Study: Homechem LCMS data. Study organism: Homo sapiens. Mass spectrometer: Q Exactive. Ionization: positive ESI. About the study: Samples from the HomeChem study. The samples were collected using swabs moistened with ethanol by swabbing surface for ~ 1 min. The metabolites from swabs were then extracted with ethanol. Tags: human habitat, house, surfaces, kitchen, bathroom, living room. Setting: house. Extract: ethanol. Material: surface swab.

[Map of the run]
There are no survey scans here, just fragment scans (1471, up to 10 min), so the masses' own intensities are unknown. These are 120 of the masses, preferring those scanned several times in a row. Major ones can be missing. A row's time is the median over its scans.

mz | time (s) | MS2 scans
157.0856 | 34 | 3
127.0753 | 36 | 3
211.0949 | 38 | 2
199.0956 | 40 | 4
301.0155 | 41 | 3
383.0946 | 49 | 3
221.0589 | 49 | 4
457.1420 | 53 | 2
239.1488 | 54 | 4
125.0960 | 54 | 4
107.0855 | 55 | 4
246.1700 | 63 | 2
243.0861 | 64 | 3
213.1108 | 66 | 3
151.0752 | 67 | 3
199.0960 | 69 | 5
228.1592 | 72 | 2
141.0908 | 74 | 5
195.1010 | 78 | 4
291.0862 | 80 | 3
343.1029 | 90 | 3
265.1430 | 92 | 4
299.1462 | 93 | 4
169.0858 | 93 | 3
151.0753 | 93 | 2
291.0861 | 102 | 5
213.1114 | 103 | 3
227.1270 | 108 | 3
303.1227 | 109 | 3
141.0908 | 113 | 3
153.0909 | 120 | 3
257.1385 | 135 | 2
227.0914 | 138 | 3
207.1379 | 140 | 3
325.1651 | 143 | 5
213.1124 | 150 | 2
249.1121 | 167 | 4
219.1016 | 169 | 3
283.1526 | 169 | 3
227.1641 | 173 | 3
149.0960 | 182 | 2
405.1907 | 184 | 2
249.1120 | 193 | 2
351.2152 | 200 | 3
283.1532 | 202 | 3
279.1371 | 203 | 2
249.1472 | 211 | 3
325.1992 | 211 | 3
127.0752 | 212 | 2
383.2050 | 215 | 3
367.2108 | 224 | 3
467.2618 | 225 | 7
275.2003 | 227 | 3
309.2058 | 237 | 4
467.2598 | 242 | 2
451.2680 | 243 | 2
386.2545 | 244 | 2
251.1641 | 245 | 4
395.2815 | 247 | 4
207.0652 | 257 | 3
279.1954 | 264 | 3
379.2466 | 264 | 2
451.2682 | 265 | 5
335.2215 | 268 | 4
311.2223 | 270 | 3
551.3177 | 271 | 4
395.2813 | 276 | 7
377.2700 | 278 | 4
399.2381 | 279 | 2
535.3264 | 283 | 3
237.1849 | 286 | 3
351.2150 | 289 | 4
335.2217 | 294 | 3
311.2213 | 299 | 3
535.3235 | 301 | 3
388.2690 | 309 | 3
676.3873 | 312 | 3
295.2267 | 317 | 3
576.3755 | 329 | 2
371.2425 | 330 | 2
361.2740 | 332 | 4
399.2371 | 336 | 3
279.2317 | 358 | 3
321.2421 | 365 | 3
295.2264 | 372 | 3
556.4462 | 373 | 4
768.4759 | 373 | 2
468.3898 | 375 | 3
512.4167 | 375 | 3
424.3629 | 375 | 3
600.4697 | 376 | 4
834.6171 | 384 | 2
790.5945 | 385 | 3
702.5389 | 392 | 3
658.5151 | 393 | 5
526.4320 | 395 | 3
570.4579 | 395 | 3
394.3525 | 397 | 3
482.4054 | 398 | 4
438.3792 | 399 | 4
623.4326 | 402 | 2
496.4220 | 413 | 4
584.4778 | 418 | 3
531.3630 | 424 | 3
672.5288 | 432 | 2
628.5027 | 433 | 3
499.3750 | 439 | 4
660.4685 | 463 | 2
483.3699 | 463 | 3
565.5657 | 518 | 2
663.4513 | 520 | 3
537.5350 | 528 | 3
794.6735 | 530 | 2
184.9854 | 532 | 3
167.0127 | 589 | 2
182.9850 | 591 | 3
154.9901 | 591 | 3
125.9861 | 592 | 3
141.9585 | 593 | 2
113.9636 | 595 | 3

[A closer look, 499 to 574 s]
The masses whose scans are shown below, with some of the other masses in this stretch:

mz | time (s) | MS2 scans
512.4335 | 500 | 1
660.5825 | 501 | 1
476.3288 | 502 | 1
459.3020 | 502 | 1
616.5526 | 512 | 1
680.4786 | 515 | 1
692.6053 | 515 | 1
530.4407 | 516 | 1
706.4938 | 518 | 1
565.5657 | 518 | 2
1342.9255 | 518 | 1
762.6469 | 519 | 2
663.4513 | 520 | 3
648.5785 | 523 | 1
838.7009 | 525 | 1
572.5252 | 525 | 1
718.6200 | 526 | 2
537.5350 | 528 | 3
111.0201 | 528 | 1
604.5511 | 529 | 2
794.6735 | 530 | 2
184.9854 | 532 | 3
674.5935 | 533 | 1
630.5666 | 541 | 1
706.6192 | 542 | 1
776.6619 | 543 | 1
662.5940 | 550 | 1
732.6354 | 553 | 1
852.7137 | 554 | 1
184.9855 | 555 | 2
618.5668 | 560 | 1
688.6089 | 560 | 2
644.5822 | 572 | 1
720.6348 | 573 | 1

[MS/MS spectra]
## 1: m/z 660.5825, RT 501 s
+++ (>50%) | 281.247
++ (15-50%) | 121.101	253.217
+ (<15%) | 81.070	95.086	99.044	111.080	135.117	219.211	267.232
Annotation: By mass alone: 135.117 C10H15+, 111.080 C7H11O+, 99.044 C5H7O2+, 95.086 C7H11+, 81.070 C6H9+. No confident formula. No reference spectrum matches.

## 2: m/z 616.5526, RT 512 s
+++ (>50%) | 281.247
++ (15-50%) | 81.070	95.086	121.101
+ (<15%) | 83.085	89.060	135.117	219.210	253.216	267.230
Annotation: By mass alone: 135.117 C10H15+, 95.086 C7H11+, 89.060 C4H9O2+, 83.085 C6H11+, 81.070 C6H9+. Candidate ion formulas, none certain: C36H74NO6+ 0.24. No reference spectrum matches.

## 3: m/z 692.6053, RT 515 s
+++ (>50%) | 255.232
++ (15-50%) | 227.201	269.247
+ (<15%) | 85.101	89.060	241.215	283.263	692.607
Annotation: By mass alone: 89.060 C4H9O2+. Candidate ion formulas, none certain: C39H82NO8+ 0.40. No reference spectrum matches.

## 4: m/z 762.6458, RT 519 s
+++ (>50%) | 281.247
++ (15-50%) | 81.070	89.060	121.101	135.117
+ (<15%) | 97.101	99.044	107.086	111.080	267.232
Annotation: By mass alone: 135.117 C10H15+, 99.044 C5H7O2+, 97.101 C7H13+, 89.060 C4H9O2+, 81.070 C6H9+. No confident formula. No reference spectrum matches.

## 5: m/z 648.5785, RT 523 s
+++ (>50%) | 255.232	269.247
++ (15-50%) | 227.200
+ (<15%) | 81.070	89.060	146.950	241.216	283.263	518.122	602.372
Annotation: Candidate ion formulas, none certain: C37H78NO7+ 0.32. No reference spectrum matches.

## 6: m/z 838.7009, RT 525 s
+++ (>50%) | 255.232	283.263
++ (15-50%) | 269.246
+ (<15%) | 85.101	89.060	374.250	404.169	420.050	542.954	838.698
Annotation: [M+NH4]+ of C46H92O11; a weak lead is CCCCCCCCCCCCCCCC(=O)OCCOCCOCCOCCOCCOCCOCCOCCOCCOCCCCCCCCCCCC or something close to it. Estimated probability 0.65.

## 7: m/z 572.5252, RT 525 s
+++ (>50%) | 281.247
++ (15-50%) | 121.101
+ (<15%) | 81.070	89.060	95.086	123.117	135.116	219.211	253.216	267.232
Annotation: Formula C34H66O5 ([M+NH4]+), rings plus double bonds: 2. No structure assigned.

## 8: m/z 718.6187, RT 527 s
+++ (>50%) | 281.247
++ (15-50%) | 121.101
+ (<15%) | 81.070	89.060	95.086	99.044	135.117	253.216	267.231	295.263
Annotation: Precursor ion composition C41H84NO8+; no structure assigned.

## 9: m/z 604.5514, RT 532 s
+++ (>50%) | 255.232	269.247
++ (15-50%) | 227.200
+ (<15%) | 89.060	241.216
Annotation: Candidate ion formulas, none certain: C35H74NO6+ 0.82. Top candidate: [M+NH4]+ of C35H70O6. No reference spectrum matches.

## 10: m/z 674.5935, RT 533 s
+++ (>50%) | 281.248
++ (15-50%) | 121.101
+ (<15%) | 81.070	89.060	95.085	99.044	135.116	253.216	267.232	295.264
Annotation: By mass alone: 135.116 C10H15+, 99.044 C5H7O2+, 95.085 C7H11+, 89.060 C4H9O2+, 81.070 C6H9+. Candidate ion formulas, none certain: C39H80NO7+ 0.84. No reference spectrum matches.

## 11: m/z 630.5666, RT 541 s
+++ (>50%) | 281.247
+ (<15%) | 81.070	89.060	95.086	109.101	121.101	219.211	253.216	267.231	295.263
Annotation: Ion C37H76NO6+; neutral C37H72O6, RDBE 2; structure open.

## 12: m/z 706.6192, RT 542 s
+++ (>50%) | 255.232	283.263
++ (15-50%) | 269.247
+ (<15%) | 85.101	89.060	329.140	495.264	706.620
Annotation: Level 4: C40H84NO8+.

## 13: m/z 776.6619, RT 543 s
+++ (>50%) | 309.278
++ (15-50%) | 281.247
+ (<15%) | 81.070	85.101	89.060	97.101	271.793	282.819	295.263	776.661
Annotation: By mass alone: 89.060 C4H9O2+, 81.070 C6H9+. No confident formula. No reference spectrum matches.

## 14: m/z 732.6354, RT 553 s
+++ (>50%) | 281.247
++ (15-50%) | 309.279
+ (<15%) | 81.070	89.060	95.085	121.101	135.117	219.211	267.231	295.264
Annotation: By mass alone: 135.117 C10H15+, 95.085 C7H11+, 89.060 C4H9O2+, 81.070 C6H9+. Candidate ion formulas, none certain: C42H86NO8+ 0.88. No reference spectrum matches.

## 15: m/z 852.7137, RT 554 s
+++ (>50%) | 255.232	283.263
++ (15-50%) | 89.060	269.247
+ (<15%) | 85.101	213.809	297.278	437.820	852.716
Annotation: Likely formula C47H94O11 ([M+NH4]+, ion C47H98NO11+). Estimated probability 0.89. Class: Fatty Acyls.
Candidates for C47H94O11 [M+NH4]+, with the chance of each: CCCCCCCCCCCCCCCC(=O)OCCOCCOCCOCCOCCOCCOCCOCCOCCOCCCCCCCCCCCCC, p=0.47 | other, p=0.53

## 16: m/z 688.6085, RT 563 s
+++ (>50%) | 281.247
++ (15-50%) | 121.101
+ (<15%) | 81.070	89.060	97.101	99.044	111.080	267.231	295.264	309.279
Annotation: By mass alone: 111.080 C7H11O+, 99.044 C5H7O2+, 97.101 C7H13+, 89.060 C4H9O2+, 81.070 C6H9+. Candidate ion formulas, none certain: C40H82NO7+ 0.85. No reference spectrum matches.

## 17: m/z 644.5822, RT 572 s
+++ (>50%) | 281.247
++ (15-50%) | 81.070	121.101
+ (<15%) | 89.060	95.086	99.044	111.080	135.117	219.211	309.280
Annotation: Formula C38H74O6 ([M+NH4]+), rings plus double bonds: 2. No structure assigned.

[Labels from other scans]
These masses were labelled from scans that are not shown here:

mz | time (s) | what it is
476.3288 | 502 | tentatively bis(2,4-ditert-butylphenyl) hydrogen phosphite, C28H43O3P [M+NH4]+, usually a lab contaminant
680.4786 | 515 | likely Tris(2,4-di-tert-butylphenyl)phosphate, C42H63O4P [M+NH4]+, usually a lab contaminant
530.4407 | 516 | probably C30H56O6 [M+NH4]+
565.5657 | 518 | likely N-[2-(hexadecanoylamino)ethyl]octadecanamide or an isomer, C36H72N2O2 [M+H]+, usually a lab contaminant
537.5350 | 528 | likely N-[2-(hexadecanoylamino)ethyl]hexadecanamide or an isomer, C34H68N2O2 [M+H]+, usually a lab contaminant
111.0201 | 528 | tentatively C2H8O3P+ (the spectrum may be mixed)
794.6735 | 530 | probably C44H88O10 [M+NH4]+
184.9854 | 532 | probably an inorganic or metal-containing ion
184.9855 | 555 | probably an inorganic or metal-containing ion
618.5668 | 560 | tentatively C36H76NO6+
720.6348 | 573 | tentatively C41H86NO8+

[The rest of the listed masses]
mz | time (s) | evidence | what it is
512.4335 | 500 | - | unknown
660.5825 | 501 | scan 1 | unknown
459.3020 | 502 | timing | probably [M+H]+ of the molecule that gives 476.3288 (C28H43O3P), usually a lab contaminant
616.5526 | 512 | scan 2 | unknown
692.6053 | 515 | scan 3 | unknown
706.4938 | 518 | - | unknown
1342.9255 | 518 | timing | probably [2M+NH4]+ of the molecule that gives 680.4786 (likely Tris(2,4-di-tert-butylphenyl)phosphate), usually a lab contaminant
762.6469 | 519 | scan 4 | unknown
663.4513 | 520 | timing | probably [M+H]+ of the molecule that gives 680.4786 (likely Tris(2,4-di-tert-butylphenyl)phosphate), usually a lab contaminant
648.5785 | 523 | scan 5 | unknown
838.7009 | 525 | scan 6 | tentatively CCCCCCCCCCCCCCCC(=O)OCCOCCOCCOCCOCCOCCOCCOCCOCCOCCCCCCCCCCCC or an isomer, C46H92O11 [M+NH4]+, usually a lab contaminant
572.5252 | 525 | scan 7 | probably C34H66O5 [M+NH4]+
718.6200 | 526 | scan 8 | C41H84NO8+
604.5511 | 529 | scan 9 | unknown
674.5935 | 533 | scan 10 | unknown
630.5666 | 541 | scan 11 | C37H76NO6+
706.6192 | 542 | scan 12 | C40H84NO8+
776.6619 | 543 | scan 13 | unknown
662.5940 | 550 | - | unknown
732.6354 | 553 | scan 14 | unknown
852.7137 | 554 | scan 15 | probably C47H94O11 [M+NH4]+
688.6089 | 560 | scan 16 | unknown
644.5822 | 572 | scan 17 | probably C38H74O6 [M+NH4]+

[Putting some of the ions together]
- At 502 s, 2 masses probably come from one molecule, tentatively bis(2,4-ditert-butylphenyl) hydrogen phosphite (C28H43O3P), usually a lab contaminant: 476.3288 [M+NH4]+ and 459.3020 [M+H]+.
- At 515 s, 3 masses probably come from one molecule, likely Tris(2,4-di-tert-butylphenyl)phosphate (C42H63O4P), usually a lab contaminant: 680.4786 [M+NH4]+, 663.4513 [M+H]+ and 1342.9255 [2M+NH4]+.